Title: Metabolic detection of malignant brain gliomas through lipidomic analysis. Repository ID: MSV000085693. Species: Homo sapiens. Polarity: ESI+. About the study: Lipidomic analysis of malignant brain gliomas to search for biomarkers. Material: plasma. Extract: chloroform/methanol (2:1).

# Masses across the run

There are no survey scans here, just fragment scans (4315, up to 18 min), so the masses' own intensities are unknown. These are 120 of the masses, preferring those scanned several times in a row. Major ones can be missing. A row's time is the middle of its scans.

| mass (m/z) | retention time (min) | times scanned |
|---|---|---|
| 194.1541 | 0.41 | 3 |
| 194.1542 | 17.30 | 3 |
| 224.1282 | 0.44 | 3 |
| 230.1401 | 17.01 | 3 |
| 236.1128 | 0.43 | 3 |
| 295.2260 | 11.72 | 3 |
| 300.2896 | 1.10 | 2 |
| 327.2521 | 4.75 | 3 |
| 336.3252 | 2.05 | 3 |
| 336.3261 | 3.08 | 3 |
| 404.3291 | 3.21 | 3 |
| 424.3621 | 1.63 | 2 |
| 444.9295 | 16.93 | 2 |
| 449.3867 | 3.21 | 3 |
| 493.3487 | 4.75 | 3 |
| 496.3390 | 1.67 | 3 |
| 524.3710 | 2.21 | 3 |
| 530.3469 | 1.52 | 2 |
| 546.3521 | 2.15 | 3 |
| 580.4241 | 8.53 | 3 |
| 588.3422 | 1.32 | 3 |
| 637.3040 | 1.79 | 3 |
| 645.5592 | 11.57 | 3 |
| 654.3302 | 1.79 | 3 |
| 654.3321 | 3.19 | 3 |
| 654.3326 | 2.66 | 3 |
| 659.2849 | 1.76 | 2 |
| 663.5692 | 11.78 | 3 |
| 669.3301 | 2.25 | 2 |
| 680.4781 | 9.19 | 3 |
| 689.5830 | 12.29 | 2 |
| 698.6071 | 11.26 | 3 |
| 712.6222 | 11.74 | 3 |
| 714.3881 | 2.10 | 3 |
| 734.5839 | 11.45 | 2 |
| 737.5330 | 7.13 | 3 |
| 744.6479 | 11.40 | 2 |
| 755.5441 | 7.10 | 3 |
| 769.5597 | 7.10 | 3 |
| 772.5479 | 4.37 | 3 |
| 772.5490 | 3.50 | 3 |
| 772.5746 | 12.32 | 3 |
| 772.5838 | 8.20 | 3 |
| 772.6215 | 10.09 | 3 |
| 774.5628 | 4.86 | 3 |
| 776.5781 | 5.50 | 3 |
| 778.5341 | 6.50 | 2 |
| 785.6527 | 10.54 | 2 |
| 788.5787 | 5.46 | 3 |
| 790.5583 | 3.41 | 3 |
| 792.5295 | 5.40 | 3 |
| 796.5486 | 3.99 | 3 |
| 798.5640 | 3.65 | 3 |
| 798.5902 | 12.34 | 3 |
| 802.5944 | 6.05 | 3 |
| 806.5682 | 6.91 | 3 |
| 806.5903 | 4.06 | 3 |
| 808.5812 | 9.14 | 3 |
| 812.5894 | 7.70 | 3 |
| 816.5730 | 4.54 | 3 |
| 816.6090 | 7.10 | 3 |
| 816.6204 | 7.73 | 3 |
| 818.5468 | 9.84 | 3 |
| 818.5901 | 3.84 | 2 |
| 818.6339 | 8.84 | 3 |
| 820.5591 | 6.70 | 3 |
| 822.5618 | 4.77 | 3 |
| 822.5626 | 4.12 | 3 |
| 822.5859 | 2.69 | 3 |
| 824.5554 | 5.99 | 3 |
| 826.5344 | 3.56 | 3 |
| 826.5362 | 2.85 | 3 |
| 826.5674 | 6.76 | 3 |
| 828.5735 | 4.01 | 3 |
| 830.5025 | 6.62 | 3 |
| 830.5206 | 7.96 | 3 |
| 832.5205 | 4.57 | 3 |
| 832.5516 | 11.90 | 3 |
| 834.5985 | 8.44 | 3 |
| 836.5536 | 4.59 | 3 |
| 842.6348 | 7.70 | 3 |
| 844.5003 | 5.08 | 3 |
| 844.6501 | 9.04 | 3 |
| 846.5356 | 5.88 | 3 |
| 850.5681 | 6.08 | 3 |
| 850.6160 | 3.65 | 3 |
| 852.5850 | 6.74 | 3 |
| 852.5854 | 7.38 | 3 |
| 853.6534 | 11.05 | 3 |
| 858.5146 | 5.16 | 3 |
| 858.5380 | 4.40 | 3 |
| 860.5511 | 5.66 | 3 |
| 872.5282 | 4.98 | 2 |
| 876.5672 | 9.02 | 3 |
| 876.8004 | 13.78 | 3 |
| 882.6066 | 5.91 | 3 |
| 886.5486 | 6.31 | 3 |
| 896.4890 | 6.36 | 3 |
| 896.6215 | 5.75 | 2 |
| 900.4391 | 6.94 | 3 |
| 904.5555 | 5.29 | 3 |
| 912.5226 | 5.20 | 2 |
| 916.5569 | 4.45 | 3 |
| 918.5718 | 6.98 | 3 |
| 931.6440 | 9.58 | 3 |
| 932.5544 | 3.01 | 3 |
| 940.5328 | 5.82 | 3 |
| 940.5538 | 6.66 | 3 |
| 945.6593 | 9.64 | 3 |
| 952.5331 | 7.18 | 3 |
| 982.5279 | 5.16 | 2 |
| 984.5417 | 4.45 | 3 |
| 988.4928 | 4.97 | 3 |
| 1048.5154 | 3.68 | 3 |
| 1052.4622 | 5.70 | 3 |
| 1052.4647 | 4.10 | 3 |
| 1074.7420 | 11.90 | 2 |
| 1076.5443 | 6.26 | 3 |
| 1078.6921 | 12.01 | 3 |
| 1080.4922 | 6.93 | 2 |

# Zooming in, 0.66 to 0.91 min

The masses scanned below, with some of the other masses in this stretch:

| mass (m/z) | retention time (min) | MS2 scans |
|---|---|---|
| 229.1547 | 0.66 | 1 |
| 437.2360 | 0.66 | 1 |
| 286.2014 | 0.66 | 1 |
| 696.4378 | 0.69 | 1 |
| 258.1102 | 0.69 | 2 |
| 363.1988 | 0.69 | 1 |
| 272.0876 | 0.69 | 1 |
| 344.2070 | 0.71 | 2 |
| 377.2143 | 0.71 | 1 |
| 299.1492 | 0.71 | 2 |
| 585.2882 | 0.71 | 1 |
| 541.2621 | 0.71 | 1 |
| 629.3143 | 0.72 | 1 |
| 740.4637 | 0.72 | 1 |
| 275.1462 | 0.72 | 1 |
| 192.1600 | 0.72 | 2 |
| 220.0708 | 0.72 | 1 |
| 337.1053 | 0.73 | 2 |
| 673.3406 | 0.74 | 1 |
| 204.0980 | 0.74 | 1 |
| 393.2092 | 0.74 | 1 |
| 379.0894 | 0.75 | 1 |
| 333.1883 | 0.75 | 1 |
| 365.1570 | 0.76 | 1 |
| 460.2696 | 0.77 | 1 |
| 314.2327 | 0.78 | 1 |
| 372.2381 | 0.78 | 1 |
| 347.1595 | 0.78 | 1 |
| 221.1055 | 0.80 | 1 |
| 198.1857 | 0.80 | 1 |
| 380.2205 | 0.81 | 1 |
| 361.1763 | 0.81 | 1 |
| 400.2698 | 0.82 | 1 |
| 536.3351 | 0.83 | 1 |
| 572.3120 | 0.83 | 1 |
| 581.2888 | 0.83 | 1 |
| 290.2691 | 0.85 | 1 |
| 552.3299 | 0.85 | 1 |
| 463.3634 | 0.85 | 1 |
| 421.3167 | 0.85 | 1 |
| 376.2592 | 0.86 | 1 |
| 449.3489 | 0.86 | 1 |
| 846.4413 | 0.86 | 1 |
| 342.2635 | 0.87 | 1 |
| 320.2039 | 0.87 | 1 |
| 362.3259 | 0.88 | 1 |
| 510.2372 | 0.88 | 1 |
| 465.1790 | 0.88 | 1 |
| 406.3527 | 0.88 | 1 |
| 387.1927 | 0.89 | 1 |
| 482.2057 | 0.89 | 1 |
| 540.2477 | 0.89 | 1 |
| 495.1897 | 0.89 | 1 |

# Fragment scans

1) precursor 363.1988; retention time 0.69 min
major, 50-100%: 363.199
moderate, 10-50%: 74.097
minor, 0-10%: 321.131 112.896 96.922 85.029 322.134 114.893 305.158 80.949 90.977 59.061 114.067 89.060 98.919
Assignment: Fragments with one fitting formula: 85.029 C4H5O2+, 74.097 C4H12N+, 59.061 C2H7N2+.

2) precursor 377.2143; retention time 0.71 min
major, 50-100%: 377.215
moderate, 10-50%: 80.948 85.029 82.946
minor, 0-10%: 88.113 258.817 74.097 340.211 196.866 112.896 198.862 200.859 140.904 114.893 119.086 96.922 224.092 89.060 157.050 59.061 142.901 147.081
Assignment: Fragments with one fitting formula: 119.086 C9H11+, 89.060 C4H9O2+, 88.113 C5H14N+, 85.029 C4H5O2+, 74.097 C4H12N+, 59.061 C2H7N2+.

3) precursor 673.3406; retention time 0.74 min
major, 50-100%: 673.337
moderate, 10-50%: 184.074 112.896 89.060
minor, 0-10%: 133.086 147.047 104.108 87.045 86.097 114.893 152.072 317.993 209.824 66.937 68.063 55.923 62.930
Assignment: Fragments with one fitting formula: 152.072 C8H10NO2+, 104.108 C5H14NO+, 89.060 C4H9O2+, 87.045 C4H7O2+, 86.097 C5H12N+. Commonly read as 104.108 (choline), 89.060 (polyethylene glycol unit), though other structures fit.

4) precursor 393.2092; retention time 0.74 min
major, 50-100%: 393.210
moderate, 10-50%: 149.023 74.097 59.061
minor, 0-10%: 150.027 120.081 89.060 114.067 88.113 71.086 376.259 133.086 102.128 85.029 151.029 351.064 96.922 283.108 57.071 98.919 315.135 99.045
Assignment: Fragments with one fitting formula: 120.081 C8H10N+, 102.128 C6H16N+, 89.060 C4H9O2+, 88.113 C5H14N+, 85.029 C4H5O2+, 74.097 C4H12N+, 71.086 C5H11+, 59.061 C2H7N2+, 57.071 C4H9+. Commonly read as 120.081 (phenylalanine immonium), 89.060 (polyethylene glycol unit), though other structures fit.

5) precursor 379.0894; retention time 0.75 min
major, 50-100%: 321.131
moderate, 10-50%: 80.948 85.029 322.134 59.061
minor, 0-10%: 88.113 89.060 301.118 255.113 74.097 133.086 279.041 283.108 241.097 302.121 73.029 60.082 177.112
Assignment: Likely metal adduct ion. Estimated probability 0.50.

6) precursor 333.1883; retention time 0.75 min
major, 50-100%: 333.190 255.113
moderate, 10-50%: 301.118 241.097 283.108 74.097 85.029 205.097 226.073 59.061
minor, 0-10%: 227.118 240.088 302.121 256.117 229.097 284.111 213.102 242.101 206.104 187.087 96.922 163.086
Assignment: Fragments with one fitting formula: 85.029 C4H5O2+, 74.097 C4H12N+, 59.061 C2H7N2+.

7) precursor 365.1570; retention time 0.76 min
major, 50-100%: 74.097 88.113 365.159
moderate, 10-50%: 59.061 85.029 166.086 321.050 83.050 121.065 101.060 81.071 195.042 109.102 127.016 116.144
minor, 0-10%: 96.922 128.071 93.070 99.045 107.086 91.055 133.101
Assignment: Tentative formulas, best first: C15H21N6O5+ 0.09. Fragments with one fitting formula: 133.101 C10H13+, 116.144 C7H18N+, 109.102 C8H13+, 107.086 C8H11+, 93.070 C7H9+, 91.055 C7H7+, 88.113 C5H14N+, 85.029 C4H5O2+, 81.071 C6H9+, 74.097 C4H12N+, 59.061 C2H7N2+.

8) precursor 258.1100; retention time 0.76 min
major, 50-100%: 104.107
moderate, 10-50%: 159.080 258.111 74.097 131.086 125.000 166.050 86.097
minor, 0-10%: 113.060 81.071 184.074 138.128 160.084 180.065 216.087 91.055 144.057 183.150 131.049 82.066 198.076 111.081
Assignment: Best ion formula, uncertain: C8H21NO6P+. Estimated probability 0.88. Class: Glycerophospholipids.
Peak formulas, by exact mass: 74.097 C4H12N+; 81.071 C6H9+; 82.066 C5H8N+; 86.097 C5H12N+; 91.055 C7H7+; 104.107 C5H14NO+; 111.081 C7H11O+; 113.060 C6H9O2+; 125.000 C2H6O4P+; 258.111 C8H21NO6P+ (precursor)

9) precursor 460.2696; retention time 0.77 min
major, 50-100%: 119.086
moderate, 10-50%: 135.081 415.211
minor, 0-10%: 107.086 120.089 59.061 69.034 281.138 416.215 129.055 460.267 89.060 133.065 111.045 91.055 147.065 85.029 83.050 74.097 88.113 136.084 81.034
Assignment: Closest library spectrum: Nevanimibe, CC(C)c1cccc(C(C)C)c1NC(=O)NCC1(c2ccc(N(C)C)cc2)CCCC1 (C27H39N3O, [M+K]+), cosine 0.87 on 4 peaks; too weak to name it. Fragments with one fitting formula: 119.086 C9H11+, 107.086 C8H11+, 59.061 C2H7N2+.

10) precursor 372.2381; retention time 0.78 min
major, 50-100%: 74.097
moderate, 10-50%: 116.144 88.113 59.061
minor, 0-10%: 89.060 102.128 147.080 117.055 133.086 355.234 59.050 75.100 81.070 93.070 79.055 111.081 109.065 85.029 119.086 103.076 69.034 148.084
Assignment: Best ion formula, uncertain: C19H34NO6+. This spectrum alone may not be enough to confirm it. Estimated probability 0.52.
Peak formulas, by exact mass: 74.097 C4H12N+; 88.113 C5H14N+; 89.060 C4H9O2+; 102.128 C6H16N+; 116.144 C7H18N+; 147.080 C10H11O+

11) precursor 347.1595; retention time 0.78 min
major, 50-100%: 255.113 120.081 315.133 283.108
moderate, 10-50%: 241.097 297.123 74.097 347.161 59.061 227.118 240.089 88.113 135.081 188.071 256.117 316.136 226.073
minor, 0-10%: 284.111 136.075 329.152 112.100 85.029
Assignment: Best ion formula, uncertain: C18H23N2O5+. This spectrum alone may not be enough to confirm it. Estimated probability 0.55.
Peak formulas, by exact mass: 59.061 C2H7N2+; 74.097 C4H12N+; 85.029 C4H5O2+; 88.113 C5H14N+; 120.081 C8H10N+; 135.081 C9H11O+; 136.075 C8H10NO+; 188.071 C11H10NO2+; 226.073 C10H12NO5+; 227.118 C14H15N2O+; 240.089 C11H14NO5+; 241.097 C14H13N2O2+; 255.113 C15H15N2O2+ (C3H8O3 lost); 283.108 C16H15N2O3+; 297.123 C17H17N2O3+; 315.133 C17H19N2O4+ (CH4O lost); 329.152 C18H21N2O4+ (H2O lost); 347.161 C18H23N2O5+ (precursor)

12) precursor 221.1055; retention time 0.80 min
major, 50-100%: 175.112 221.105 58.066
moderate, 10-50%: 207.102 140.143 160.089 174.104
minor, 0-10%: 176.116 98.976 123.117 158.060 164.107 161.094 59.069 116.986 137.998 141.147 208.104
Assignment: Fragments with one fitting formula: 140.143 C9H18N+, 58.066 C3H8N+.

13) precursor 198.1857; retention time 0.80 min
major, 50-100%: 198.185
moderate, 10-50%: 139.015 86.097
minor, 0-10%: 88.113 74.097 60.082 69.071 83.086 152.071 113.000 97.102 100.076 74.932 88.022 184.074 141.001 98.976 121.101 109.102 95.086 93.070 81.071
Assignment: Best ion formula, uncertain: C12H24NO+. This scan alone may not settle the call. Estimated probability 0.73.
Peak formulas, by exact mass: 60.082 C3H10N+; 69.071 C5H9+; 74.097 C4H12N+; 81.071 C6H9+; 83.086 C6H11+; 86.097 C5H12N+; 88.113 C5H14N+; 93.070 C7H9+; 95.086 C7H11+; 97.102 C7H13+; 100.076 C5H10NO+ (C7H14 lost); 109.102 C8H13+ (C4H11NO lost); 121.101 C9H13+; 198.185 C12H24NO+ (precursor)

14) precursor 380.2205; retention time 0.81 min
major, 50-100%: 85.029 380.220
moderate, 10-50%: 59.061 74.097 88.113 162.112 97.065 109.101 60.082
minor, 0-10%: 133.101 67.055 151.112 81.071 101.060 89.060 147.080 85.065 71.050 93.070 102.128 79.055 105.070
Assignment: Best ion formula, uncertain: C19H35KNO4+. This ion alone may not settle the call. Estimated probability 0.54.
Peak formulas, by exact mass: 60.082 C3H10N+; 67.055 C5H7+; 71.050 C4H7O+; 74.097 C4H12N+; 79.055 C6H7+; 81.071 C6H9+; 85.029 C4H5O2+; 85.065 C5H9O+; 88.113 C5H14N+; 93.070 C7H9+; 97.065 C6H9O+; 101.060 C5H9O2+; 102.128 C6H16N+; 105.070 C8H9+; 109.101 C8H13+; 133.101 C10H13+; 147.080 C10H11O+; 151.112 C10H15O+; 162.112 C7H16NO3+; 380.220 C19H35KNO4+ (precursor)

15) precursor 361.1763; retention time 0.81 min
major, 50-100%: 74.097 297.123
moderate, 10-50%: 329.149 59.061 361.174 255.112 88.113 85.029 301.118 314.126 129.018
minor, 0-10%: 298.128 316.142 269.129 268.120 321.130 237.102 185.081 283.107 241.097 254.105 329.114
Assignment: Likely formula C19H24N2O5 ([M+H]+, ion C19H25N2O5+). This scan alone may not settle the call. Estimated probability 0.79.
Peak formulas, by exact mass: 59.061 C2H7N2+; 74.097 C4H12N+; 85.029 C4H5O2+; 88.113 C5H14N+; 129.018 C5H5O4+; 185.081 C9H13O4+; 241.097 C14H13N2O2+; 255.112 C15H15N2O2+; 268.120 C13H18NO5+ (C6H7N lost); 269.129 C16H17N2O2+ (C3H8O3 lost); 283.107 C16H15N2O3+; 297.123 C17H17N2O3+; 301.118 C16H17N2O4+ (C3H8O lost); 314.126 C17H18N2O4+•; 329.149 C18H21N2O4+ (CH4O lost); 361.174 C19H25N2O5+ (precursor)

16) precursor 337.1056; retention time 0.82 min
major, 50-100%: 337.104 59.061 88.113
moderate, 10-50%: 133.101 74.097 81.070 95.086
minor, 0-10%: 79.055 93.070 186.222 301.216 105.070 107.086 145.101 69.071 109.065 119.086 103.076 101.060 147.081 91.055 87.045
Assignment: Tentative formulas, best first: C12H21N2O7S+ 0.24. Fragments with one fitting formula: 145.101 C11H13+, 133.101 C10H13+, 119.086 C9H11+, 107.086 C8H11+, 105.070 C8H9+, 95.086 C7H11+, 93.070 C7H9+, 91.055 C7H7+, 88.113 C5H14N+, 87.045 C4H7O2+, 81.070 C6H9+, 79.055 C6H7+, 74.097 C4H12N+, 69.071 C5H9+, 59.061 C2H7N2+.

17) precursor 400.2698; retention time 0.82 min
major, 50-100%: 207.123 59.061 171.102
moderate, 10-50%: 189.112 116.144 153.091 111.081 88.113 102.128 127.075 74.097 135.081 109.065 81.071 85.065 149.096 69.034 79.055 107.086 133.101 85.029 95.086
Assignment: Fragments with one fitting formula: 133.101 C10H13+, 116.144 C7H18N+, 107.086 C8H11+, 102.128 C6H16N+, 95.086 C7H11+, 88.113 C5H14N+, 85.029 C4H5O2+, 81.071 C6H9+, 79.055 C6H7+, 74.097 C4H12N+, 69.034 C4H5O+, 59.061 C2H7N2+.

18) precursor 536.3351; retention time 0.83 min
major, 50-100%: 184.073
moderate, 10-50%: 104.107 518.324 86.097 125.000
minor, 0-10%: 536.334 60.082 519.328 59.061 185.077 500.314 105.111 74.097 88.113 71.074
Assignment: A weak lead: LPC 18:2;O, C26H50NO8P, [M+H]+. Estimated probability 0.95.
Peak formulas, by exact mass: 60.082 C3H10N+; 86.097 C5H12N+; 104.107 C5H14NO+; 125.000 C2H6O4P+; 518.324 C26H49NO7P+ (H2O lost); 536.334 C26H51NO8P+ (precursor)

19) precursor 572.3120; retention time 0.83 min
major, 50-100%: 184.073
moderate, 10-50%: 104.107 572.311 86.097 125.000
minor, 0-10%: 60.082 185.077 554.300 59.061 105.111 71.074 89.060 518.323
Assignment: Fragments with one fitting formula: 104.107 C5H14NO+, 86.097 C5H12N+, 60.082 C3H10N+. Commonly read as 104.107 (choline), though other structures fit.

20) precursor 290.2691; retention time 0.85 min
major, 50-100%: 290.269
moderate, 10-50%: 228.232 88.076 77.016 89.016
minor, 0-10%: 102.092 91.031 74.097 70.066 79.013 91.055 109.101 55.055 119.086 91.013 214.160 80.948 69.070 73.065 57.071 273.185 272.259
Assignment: Best ion formula, uncertain: C16H36NO3+. This scan alone may not settle the call. Estimated probability 0.83.
Possible structures for C16H32O3 [M+NH4]+ (probability): 16-hydroxypalmitic acid, O=C(O)CCCCCCCCCCCCCCCO 0.19; other 0.81
Peak formulas, by exact mass: 55.055 C4H7+; 57.071 C4H9+; 69.070 C5H9+; 70.066 C4H8N+; 73.065 C4H9O+; 74.097 C4H12N+; 88.076 C4H10NO+; 91.055 C7H7+; 102.092 C5H12NO+; 109.101 C8H13+; 119.086 C9H11+; 228.232 C14H30NO+ (C2H6O2 lost); 272.259 C16H34NO2+ (H2O lost); 290.269 C16H36NO3+ (precursor)

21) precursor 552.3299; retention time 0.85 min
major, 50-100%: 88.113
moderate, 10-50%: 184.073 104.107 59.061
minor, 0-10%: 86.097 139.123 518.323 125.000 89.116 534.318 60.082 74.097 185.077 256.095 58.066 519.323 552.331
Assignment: A weak lead: LPC 18:2;O2, C26H50NO9P, [M+H]+. This scan alone may not settle the call. Estimated probability 0.83.
Peak formulas, by exact mass: 86.097 C5H12N+; 88.113 C5H14N+; 104.107 C5H14NO+; 125.000 C2H6O4P+; 552.331 C26H51NO9P+ (precursor)

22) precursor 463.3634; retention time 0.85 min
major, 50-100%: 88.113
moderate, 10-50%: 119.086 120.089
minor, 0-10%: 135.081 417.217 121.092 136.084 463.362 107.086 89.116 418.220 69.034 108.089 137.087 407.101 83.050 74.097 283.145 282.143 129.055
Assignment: Tentative formulas, best first: C26H47N4O3+ 0.26. Fragments with one fitting formula: 119.086 C9H11+, 88.113 C5H14N+.

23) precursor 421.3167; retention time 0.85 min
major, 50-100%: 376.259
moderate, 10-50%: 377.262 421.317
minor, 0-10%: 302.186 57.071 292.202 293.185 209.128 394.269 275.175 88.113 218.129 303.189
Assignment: Tentative formulas, best first: C23H41N4O3+ 0.27. Neutral losses: C2H7N to 376.259.

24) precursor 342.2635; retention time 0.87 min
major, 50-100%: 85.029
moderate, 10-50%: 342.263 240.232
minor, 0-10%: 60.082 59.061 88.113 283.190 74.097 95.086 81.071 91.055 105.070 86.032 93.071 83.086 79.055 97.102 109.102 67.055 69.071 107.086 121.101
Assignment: CAR 12:1, C19H35NO4, [M+H]+; acylcarnitine by its class-specific fragments.
Peak formulas, by exact mass: 60.082 C3H10N+; 74.097 C4H12N+; 85.029 C4H5O2+; 88.113 C5H14N+; 240.232 C15H30NO+; 283.190 C16H27O4+ (C3H9N lost); 342.263 C19H36NO4+ (precursor)

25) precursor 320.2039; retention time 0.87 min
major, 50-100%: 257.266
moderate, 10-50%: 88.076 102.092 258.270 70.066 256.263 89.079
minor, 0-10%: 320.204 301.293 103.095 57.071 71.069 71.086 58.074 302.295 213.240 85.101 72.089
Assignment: Fragments with one fitting formula: 88.076 C4H10NO+, 70.066 C4H8N+, 57.071 C4H9+. Commonly read as 70.066 (proline immonium), though other structures fit.

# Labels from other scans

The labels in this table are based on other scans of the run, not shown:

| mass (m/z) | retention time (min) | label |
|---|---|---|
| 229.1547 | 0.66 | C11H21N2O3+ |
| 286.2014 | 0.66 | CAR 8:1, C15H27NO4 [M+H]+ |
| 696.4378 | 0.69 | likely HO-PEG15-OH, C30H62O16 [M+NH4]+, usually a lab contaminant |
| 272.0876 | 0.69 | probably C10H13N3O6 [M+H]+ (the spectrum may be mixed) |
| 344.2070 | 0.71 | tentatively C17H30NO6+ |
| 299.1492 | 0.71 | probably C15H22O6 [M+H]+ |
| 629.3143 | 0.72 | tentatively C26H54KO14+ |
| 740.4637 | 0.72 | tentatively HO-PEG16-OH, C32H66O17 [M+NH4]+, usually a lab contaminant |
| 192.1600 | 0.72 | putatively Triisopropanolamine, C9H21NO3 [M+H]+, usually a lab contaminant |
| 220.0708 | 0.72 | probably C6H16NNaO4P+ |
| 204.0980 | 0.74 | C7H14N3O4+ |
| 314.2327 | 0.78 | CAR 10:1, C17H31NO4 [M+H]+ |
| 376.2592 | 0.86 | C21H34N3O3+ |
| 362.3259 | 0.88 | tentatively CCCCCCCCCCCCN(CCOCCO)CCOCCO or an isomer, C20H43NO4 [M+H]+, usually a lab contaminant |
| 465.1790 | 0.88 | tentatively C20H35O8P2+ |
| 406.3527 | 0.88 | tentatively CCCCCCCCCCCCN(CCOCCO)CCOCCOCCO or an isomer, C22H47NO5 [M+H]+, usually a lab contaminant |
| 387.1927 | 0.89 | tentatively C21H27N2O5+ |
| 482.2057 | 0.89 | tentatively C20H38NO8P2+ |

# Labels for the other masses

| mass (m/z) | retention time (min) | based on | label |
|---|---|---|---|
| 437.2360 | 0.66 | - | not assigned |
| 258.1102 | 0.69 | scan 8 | tentatively C8H21NO6P+ |
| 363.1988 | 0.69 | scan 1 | not assigned |
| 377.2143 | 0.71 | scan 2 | not assigned |
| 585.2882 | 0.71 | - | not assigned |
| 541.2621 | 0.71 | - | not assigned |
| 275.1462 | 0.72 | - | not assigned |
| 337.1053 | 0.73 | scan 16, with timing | probably [M+K]+ of the molecule that gives 299.1492 (C15H22O6) |
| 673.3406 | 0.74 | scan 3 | not assigned |
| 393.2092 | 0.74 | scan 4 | not assigned |
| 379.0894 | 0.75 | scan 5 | probably a metal adduct ion |
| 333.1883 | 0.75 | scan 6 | not assigned |
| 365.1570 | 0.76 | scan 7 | not assigned |
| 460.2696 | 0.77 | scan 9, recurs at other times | not assigned (perhaps background, or a peak's tail) |
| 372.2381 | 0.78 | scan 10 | tentatively C19H34NO6+ |
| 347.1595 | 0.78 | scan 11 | tentatively C18H23N2O5+ |
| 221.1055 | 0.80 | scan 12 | not assigned |
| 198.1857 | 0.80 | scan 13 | tentatively C12H24NO+ |
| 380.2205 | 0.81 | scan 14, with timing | probably [M+K]+ of the molecule that gives 342.2635 (CAR 12:1) |
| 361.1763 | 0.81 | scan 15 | probably C19H24N2O5 [M+H]+ |
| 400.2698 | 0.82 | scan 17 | not assigned |
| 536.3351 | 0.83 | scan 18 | tentatively LPC 18:2;O, C26H50NO8P [M+H]+ |
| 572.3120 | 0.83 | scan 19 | not assigned |
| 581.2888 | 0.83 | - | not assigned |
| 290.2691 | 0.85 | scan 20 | tentatively C16H36NO3+ |
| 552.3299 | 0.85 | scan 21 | tentatively LPC 18:2;O2, C26H50NO9P [M+H]+ |
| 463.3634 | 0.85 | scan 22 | not assigned |
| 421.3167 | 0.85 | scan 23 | not assigned |
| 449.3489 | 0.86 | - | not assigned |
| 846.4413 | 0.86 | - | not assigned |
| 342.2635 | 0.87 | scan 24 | CAR 12:1, C19H35NO4 [M+H]+ |
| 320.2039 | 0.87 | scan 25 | not assigned |
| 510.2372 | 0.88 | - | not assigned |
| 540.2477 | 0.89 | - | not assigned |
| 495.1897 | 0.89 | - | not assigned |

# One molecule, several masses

- At 0.71 min, 2 masses probably come from one molecule, C15H22O6: 299.1492 [M+H]+ and 337.1053 [M+K]+.
- At 0.87 min, 2 masses probably come from one molecule, CAR 12:1 (C19H35NO4): 342.2635 [M+H]+ and 380.2205 [M+K]+.